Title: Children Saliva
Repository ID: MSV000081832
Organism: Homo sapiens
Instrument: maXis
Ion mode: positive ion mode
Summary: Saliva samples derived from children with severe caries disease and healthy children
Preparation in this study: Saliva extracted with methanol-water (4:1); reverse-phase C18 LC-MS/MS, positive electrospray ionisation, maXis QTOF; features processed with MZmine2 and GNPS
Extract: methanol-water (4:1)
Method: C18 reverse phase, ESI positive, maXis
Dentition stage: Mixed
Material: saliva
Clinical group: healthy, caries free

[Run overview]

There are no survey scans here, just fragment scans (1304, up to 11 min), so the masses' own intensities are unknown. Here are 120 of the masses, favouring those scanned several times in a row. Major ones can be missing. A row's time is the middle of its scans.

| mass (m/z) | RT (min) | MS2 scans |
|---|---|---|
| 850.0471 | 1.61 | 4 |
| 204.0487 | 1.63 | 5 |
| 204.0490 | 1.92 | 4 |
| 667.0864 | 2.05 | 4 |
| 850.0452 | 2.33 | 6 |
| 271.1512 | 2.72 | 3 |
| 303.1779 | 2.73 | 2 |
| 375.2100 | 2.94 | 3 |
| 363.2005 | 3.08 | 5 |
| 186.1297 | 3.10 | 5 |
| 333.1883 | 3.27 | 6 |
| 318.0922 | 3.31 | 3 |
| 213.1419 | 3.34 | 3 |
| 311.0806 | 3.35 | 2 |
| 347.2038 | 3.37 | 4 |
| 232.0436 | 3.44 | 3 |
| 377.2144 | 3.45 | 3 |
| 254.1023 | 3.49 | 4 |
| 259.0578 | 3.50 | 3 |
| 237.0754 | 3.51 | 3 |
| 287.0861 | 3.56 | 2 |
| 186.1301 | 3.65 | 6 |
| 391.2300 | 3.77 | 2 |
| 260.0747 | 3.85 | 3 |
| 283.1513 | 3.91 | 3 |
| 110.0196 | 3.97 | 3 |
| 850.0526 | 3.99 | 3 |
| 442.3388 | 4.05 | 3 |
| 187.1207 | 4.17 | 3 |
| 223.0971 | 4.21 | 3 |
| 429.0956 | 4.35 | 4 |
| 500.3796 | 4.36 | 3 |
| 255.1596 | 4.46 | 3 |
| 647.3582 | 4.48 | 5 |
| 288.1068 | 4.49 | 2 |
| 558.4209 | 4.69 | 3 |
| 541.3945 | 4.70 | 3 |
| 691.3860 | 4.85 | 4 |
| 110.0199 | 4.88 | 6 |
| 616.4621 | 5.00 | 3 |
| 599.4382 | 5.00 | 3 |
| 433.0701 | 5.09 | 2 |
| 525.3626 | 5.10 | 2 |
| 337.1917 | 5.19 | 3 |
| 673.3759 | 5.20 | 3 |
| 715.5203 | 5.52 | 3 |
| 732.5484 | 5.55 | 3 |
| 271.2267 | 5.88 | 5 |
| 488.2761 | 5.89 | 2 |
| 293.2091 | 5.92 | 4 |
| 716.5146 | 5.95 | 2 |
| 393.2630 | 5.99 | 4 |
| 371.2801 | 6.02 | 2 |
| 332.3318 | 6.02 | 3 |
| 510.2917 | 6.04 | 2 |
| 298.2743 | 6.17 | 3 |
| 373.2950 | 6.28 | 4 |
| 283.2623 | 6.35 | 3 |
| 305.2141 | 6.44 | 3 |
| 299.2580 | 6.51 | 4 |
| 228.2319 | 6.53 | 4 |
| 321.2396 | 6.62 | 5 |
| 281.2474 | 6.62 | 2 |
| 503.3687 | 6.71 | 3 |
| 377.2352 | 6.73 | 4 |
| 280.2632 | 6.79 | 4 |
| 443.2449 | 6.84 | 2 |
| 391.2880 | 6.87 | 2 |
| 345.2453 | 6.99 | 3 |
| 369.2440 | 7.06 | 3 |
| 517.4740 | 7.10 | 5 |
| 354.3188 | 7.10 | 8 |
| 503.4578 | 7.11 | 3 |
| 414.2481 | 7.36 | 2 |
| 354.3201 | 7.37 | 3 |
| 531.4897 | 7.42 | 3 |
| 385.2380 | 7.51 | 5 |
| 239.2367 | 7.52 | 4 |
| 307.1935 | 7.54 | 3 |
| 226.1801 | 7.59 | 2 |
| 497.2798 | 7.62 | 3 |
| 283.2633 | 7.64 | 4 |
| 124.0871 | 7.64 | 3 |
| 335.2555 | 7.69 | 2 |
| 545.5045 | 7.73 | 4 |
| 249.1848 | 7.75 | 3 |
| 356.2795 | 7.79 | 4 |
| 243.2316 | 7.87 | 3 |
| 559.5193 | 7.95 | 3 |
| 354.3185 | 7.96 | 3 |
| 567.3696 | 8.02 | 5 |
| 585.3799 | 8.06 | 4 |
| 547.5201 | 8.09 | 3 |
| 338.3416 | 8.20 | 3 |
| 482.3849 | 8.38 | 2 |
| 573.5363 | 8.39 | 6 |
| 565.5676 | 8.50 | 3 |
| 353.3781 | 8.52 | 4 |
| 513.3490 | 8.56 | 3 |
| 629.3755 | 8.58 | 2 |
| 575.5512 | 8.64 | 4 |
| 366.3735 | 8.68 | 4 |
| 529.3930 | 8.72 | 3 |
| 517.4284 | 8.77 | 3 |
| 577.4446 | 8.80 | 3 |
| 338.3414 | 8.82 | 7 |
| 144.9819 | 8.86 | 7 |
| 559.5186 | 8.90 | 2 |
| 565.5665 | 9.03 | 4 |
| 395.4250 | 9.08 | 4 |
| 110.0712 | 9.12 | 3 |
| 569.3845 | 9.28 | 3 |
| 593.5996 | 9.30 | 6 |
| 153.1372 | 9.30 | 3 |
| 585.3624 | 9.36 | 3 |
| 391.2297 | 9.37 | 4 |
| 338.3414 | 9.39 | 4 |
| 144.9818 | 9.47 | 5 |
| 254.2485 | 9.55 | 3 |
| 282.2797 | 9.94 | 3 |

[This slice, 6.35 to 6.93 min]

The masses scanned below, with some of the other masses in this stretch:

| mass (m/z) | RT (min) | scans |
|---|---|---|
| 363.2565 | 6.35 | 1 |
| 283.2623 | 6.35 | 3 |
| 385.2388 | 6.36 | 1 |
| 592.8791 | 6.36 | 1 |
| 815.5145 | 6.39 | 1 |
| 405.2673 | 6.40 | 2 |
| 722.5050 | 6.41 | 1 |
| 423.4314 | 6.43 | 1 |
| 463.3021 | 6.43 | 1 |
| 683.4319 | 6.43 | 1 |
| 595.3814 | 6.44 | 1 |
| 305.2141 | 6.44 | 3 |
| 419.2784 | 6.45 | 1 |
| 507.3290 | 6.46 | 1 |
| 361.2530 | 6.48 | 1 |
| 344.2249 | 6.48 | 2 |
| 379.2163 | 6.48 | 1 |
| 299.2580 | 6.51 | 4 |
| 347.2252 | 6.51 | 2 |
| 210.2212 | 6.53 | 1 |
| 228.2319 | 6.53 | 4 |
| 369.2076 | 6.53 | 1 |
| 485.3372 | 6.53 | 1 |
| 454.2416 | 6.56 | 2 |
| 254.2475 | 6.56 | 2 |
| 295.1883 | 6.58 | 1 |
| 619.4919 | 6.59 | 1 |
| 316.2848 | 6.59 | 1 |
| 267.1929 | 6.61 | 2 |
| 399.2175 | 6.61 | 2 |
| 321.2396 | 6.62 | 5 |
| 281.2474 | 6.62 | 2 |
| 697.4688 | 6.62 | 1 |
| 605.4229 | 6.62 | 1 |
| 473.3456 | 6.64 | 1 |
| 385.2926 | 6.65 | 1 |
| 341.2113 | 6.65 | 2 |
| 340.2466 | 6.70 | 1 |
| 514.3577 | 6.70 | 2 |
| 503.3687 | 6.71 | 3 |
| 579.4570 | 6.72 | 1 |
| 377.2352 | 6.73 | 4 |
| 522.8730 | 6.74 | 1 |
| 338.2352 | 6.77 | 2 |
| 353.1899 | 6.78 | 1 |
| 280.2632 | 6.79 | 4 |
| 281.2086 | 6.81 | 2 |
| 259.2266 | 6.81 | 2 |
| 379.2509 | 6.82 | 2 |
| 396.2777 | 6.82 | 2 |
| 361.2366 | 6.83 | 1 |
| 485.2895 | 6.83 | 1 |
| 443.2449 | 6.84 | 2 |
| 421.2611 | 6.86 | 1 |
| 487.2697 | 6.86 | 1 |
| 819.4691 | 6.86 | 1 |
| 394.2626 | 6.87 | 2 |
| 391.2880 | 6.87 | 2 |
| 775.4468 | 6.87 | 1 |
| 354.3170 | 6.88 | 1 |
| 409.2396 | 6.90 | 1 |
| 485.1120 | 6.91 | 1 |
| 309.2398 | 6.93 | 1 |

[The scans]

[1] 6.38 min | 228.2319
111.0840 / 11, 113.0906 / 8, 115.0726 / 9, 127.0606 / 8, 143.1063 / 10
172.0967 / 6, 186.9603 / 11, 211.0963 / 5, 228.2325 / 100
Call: Ion formula probably C14H30NO+. A better scan would help confirm this.

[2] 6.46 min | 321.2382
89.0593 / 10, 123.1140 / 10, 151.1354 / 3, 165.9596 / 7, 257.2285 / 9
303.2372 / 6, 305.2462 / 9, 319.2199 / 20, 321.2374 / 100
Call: Ion formula probably C18H34NaO3+. Another ion of the same compound would help confirm this.

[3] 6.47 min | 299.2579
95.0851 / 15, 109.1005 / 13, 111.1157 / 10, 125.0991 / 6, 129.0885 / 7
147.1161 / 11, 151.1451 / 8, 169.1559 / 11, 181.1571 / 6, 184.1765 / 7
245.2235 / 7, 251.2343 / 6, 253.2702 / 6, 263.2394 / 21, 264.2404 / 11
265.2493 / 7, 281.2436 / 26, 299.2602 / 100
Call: Composition C18H35O3+; not identified further.

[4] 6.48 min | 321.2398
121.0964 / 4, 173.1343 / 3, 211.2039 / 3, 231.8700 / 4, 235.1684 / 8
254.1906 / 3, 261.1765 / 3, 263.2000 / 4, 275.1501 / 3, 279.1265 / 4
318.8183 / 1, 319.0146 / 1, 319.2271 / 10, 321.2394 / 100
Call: Composition C18H34NaO3+; not identified further. Another ion of the same compound would help confirm this.

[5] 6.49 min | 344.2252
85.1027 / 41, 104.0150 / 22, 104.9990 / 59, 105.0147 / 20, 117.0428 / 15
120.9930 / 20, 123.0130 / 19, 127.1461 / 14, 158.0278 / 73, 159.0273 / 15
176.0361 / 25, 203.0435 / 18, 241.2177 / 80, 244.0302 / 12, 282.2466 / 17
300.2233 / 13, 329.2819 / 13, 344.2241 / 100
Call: Ion formula probably C18H34NO3S+. A better scan would help confirm this.

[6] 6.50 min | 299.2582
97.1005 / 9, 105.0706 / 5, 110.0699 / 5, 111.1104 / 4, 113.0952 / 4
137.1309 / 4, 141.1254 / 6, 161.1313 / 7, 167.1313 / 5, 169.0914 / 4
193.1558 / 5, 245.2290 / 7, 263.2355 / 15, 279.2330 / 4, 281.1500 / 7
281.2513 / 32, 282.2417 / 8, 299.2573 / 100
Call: Composition C18H35O3+; not identified further.

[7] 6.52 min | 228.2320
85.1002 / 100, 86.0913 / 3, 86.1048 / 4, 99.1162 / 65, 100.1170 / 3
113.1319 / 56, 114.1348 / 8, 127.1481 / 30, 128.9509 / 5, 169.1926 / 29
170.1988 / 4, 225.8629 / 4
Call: Composition C14H30NO+; not identified further. Confidence 1.00.
Peaks:
m/z 127.1481 C9H19+
m/z 113.1319 C8H17+
m/z 99.1162 C7H15+
m/z 85.1002 C6H13+

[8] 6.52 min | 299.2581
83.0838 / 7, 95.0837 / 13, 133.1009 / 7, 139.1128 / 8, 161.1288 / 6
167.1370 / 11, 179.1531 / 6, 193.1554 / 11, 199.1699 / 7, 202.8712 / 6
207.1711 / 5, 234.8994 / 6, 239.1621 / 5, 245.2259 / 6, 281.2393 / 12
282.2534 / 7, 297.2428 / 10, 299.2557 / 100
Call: Ion formula probably C18H35O3+.

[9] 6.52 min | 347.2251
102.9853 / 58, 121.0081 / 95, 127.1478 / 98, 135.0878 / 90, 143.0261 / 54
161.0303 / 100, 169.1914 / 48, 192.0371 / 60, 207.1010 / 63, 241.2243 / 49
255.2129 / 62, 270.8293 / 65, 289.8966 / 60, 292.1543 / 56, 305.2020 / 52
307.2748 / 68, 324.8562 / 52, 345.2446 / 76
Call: Small ions: 127.1478 C9H19+.

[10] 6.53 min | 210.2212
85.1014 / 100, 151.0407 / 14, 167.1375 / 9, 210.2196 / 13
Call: Composition C14H28N+; not identified further. Confidence 0.91.
Peaks:
m/z 210.2196 precursor
m/z 85.1014 C6H13+

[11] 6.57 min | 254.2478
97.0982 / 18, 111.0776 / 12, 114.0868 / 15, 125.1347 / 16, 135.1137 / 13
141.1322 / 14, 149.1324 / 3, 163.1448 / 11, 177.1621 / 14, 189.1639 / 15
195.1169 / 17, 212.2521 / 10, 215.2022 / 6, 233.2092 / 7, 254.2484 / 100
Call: Composition C16H32NO+; not identified further. A better scan would help confirm this. Much of the strong signal is not assigned to this ion.

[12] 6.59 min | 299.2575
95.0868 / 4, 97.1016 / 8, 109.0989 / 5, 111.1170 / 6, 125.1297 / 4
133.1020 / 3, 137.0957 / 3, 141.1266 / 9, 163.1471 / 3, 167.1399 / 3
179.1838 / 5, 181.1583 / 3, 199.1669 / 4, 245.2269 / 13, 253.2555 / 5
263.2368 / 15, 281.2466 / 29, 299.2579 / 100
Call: Composition C18H35O3+; not identified further. Confidence 1.00.
Peaks:
m/z 299.2579 precursor
m/z 281.2466 C18H33O2+
m/z 263.2368 C18H31O+
m/z 245.2269 C18H29+
m/z 181.1583 C12H21O+
m/z 163.1471 C12H19+
m/z 141.1266 C9H17O+
m/z 137.0957 C9H13O+
m/z 133.1020 C10H13+
m/z 111.1170 C8H15+
m/z 97.1016 C7H13+

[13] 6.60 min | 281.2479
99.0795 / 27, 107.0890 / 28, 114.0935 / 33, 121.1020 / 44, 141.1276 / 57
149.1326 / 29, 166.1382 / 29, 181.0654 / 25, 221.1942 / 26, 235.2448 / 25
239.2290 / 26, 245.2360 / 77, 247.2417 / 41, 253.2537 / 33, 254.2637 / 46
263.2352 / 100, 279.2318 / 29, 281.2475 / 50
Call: Composition C18H33O2+; not identified further. Much of the strong signal is not assigned to this ion.

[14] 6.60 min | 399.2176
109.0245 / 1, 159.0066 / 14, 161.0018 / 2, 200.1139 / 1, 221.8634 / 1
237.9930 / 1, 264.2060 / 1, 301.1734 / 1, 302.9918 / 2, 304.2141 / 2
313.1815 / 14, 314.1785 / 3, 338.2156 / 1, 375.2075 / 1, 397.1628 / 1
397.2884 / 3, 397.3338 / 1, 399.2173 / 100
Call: Ion formula probably C24H31O5+. Confidence 0.61.
Peaks:
m/z 399.2173 precursor
m/z 313.1815 C20H25O3+

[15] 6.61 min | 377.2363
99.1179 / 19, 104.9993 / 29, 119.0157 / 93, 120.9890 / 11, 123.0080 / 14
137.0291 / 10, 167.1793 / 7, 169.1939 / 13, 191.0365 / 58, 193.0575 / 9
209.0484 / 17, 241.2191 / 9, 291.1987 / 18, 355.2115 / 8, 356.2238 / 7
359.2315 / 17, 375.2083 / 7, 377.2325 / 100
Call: Ion formula probably C19H37O5S+. A better scan would help confirm this. Confidence 0.71.
Peaks:
m/z 377.2325 precursor
m/z 291.1987 C15H31O3S+
m/z 209.0484 C7H13O5S+
m/z 191.0365 C7H11O4S+
m/z 169.1939 C12H25+
m/z 167.1793 C12H23+
m/z 119.0157 C4H7O2S+
m/z 104.9993 C3H5O2S+
m/z 99.1179 C7H15+

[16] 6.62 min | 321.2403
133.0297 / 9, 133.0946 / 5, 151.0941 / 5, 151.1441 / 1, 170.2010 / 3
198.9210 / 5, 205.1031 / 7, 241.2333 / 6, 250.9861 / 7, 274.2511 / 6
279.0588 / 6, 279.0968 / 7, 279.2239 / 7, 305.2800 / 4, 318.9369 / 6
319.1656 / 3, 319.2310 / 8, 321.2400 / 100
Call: Composition C18H34NaO3+; not identified further. Another ion of the same compound would help confirm this.

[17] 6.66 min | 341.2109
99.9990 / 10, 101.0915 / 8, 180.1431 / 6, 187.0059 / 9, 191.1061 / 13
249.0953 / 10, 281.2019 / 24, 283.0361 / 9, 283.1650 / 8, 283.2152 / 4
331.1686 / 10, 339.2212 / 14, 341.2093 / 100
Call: Ion formula probably C22H29O3+. A better scan would help confirm this.

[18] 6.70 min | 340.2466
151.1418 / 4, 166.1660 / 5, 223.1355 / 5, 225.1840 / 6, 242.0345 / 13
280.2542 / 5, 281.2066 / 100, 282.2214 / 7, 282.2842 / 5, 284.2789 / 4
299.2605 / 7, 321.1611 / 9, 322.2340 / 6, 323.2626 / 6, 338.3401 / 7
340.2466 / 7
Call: Ion formula probably C19H34NO4+. A better scan would help confirm this. Much of the strong signal is not assigned to this ion.

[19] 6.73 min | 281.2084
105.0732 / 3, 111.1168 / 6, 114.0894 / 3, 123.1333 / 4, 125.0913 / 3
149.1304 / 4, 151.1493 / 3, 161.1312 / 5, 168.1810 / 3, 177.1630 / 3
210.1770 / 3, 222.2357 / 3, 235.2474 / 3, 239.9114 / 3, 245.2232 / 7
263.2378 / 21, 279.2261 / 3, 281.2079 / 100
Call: Composition C15H30NaO3+; not identified further. Another ion of the same compound would help confirm this.

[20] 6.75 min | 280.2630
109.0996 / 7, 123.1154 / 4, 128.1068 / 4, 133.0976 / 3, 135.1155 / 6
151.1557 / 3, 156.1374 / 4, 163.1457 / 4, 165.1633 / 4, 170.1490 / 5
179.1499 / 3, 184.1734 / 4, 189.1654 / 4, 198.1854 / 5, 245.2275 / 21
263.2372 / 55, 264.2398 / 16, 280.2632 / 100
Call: Composition C18H34NO+; not identified further. Confidence 0.98.
Peaks:
m/z 280.2632 precursor
m/z 263.2372 C18H31O+
m/z 245.2275 C18H29+
m/z 198.1854 C12H24NO+
m/z 165.1633 C12H21+
m/z 156.1374 C9H18NO+
m/z 128.1068 C7H14NO+

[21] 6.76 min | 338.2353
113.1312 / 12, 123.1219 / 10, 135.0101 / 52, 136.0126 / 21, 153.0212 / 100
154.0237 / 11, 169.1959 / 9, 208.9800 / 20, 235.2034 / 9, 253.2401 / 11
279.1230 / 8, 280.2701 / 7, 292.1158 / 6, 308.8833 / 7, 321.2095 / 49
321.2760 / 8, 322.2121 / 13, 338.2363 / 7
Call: Ion formula probably C16H36NO4S+. A better scan would help confirm this. Confidence 0.78.
Peaks:
m/z 338.2363 precursor
m/z 321.2095 C16H33O4S+
m/z 169.1959 C12H25+
m/z 153.0212 C4H9O4S+
m/z 135.0101 C4H7O3S+

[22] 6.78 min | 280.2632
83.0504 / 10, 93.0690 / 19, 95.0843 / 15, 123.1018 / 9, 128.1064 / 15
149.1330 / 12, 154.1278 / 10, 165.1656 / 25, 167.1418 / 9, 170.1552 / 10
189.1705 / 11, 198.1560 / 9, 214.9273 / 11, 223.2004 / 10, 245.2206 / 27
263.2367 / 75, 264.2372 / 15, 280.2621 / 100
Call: C18H34NO+; most likely C18H33NO as [M+H]+. No structure assigned.

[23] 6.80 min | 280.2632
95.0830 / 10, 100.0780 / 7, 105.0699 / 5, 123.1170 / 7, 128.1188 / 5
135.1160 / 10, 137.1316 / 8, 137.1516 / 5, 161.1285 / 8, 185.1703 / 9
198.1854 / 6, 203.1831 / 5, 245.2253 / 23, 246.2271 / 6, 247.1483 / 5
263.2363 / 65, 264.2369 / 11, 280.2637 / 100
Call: A weak lead: FA 18:2 amide, C18H33NO, [M+H]+. Confidence 0.56.
Peaks:
m/z 280.2637 precursor
m/z 263.2363 C18H31O+
m/z 245.2253 C18H29+
m/z 198.1854 C12H24NO+
m/z 137.1316 C10H17+
m/z 135.1160 C10H15+
m/z 123.1170 C9H15+
m/z 105.0699 C8H9+

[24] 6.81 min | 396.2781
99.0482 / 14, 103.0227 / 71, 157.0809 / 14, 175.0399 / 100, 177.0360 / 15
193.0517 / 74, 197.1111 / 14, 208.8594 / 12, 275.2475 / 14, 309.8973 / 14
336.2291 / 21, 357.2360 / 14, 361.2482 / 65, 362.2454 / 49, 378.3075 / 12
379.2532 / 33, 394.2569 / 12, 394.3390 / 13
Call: Ion formula probably C22H38NO5+. A better scan would help confirm this.

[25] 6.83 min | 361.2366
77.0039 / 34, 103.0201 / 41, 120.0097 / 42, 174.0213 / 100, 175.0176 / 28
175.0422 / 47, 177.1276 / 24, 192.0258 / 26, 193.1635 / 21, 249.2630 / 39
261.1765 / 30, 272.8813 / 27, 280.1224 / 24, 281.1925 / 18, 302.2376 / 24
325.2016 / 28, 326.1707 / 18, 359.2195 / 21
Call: Ion formula probably C22H33O4+. A better scan would help confirm this. Much of the strong signal is not assigned to this ion.

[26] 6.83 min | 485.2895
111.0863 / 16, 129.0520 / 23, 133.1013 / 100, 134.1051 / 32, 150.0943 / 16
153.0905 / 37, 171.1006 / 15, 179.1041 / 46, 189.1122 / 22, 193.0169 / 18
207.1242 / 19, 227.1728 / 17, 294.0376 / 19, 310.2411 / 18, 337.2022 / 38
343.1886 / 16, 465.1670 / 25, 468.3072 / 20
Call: Ion formula probably C29H41O6+. A better scan would help confirm this. Much of the strong signal is not assigned to this ion.

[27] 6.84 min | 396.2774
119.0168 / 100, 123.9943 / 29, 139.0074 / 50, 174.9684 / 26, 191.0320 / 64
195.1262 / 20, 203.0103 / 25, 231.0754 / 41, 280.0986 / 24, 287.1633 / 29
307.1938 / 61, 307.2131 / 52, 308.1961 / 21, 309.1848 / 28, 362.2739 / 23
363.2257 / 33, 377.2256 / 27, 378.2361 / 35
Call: Ion formula probably C22H38NO5+. A better scan would help confirm this. Much of the strong signal is not assigned to this ion.

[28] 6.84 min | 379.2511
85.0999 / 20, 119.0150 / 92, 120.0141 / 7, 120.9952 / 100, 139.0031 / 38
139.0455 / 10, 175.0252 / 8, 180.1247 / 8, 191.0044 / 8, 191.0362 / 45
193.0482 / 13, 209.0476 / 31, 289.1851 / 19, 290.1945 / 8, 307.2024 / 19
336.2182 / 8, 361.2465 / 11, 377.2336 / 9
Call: Candidate ion formulas, none certain: C19H39O5S+ 0.27.

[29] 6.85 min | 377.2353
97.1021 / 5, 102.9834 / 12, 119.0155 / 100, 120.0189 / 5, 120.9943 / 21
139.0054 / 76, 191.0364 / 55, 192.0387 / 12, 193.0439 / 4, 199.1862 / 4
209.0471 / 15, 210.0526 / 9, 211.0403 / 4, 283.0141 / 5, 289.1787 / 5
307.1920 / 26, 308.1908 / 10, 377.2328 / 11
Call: C19H37O5S+; most likely C19H36O5S as [M+H]+. No structure assigned. Confidence 0.74.
Peaks:
m/z 377.2328 precursor
m/z 307.1920 C15H31O4S+
m/z 209.0471 C7H13O5S+
m/z 191.0364 C7H11O4S+
m/z 139.0054 C3H7O4S+
m/z 120.9943 C3H5O3S+
m/z 119.0155 C4H7O2S+
m/z 97.1021 C7H13+

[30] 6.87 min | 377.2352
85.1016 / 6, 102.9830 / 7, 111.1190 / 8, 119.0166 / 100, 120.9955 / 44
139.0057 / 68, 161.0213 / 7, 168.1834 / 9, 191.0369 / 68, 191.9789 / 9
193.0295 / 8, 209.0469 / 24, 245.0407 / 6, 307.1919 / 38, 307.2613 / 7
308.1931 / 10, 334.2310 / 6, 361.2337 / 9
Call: C19H37O5S+; most likely C19H36O5S as [M+H]+. No structure assigned. Confidence 0.73.
Peaks:
m/z 307.1919 C15H31O4S+
m/z 209.0469 C7H13O5S+
m/z 191.0369 C7H11O4S+
m/z 139.0057 C3H7O4S+
m/z 120.9955 C3H5O3S+
m/z 119.0166 C4H7O2S+
m/z 85.1016 C6H13+

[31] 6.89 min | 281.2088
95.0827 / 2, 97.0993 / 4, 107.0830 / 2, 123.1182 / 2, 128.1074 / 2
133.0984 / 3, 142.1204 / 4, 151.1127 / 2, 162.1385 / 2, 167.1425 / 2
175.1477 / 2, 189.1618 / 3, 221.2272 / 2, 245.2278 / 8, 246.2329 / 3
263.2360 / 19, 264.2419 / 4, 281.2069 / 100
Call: Composition C15H30NaO3+; not identified further. Another ion of the same compound would help confirm this.

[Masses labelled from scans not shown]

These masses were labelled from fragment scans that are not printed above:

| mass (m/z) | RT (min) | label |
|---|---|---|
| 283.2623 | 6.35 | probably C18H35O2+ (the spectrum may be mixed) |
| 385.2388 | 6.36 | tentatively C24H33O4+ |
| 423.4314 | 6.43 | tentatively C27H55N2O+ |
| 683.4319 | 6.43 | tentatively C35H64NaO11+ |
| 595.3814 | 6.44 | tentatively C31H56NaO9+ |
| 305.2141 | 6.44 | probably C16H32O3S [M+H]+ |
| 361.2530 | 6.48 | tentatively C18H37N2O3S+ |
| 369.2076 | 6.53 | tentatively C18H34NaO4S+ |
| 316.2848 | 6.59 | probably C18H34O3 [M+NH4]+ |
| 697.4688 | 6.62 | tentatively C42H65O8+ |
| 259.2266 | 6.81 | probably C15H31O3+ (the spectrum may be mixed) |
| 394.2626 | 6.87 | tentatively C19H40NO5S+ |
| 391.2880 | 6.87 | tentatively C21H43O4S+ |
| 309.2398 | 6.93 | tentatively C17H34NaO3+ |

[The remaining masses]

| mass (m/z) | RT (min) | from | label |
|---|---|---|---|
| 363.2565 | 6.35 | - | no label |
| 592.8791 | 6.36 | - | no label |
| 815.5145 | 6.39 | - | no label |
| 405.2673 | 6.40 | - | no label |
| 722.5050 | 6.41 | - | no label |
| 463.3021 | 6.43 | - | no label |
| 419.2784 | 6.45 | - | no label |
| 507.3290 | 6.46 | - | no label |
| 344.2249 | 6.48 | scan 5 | tentatively C18H34NO3S+ |
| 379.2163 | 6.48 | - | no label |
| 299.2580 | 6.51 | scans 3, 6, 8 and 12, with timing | probably [M+H]+ of the molecule that gives 316.2848 (C18H34O3) |
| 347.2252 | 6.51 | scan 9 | no label |
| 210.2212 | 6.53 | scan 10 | C14H28N+ |
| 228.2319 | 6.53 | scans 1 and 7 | tentatively C14H30NO+ |
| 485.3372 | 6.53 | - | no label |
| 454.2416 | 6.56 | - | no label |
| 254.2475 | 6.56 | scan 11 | probably C16H32NO+ (the spectrum may be mixed) |
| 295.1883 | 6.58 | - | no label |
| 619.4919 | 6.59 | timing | probably [2M+Na]+ of the molecule that gives 316.2848 (C18H34O3) |
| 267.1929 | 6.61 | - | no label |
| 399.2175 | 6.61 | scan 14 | tentatively C24H31O5+ |
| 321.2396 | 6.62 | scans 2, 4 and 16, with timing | probably [M+Na]+ of the molecule that gives 316.2848 (C18H34O3) |
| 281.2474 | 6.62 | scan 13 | probably C18H33O2+ (the spectrum may be mixed) |
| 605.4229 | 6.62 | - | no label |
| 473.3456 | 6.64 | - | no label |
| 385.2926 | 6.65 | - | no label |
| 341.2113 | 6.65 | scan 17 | tentatively C22H29O3+ |
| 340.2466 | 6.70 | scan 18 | tentatively C19H34NO4+ (the spectrum may be mixed) |
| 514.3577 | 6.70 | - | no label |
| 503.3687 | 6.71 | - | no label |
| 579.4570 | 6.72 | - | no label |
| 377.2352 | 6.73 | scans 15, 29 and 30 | probably C19H36O5S [M+H]+ |
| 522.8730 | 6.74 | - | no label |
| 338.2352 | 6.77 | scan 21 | tentatively C16H36NO4S+ |
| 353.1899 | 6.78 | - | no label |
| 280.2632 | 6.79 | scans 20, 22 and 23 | tentatively FA 18:2 amide, C18H33NO [M+H]+ |
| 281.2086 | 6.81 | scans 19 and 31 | probably C15H30NaO3+ |
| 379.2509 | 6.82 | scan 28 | no label |
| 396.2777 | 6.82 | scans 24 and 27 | tentatively C22H38NO5+ |
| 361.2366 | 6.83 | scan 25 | tentatively C22H33O4+ (the spectrum may be mixed) |
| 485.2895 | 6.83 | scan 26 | tentatively C29H41O6+ (the spectrum may be mixed) |
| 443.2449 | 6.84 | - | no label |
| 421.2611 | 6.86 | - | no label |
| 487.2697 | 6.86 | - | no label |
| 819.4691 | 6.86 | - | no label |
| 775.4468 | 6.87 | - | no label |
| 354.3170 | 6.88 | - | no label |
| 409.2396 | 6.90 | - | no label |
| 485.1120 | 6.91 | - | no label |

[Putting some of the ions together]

- At 6.59 min, 4 masses probably come from one molecule, C18H34O3: 316.2848 [M+NH4]+, 299.2580 [M+H]+, 321.2396 [M+Na]+ and 619.4919 [2M+Na]+.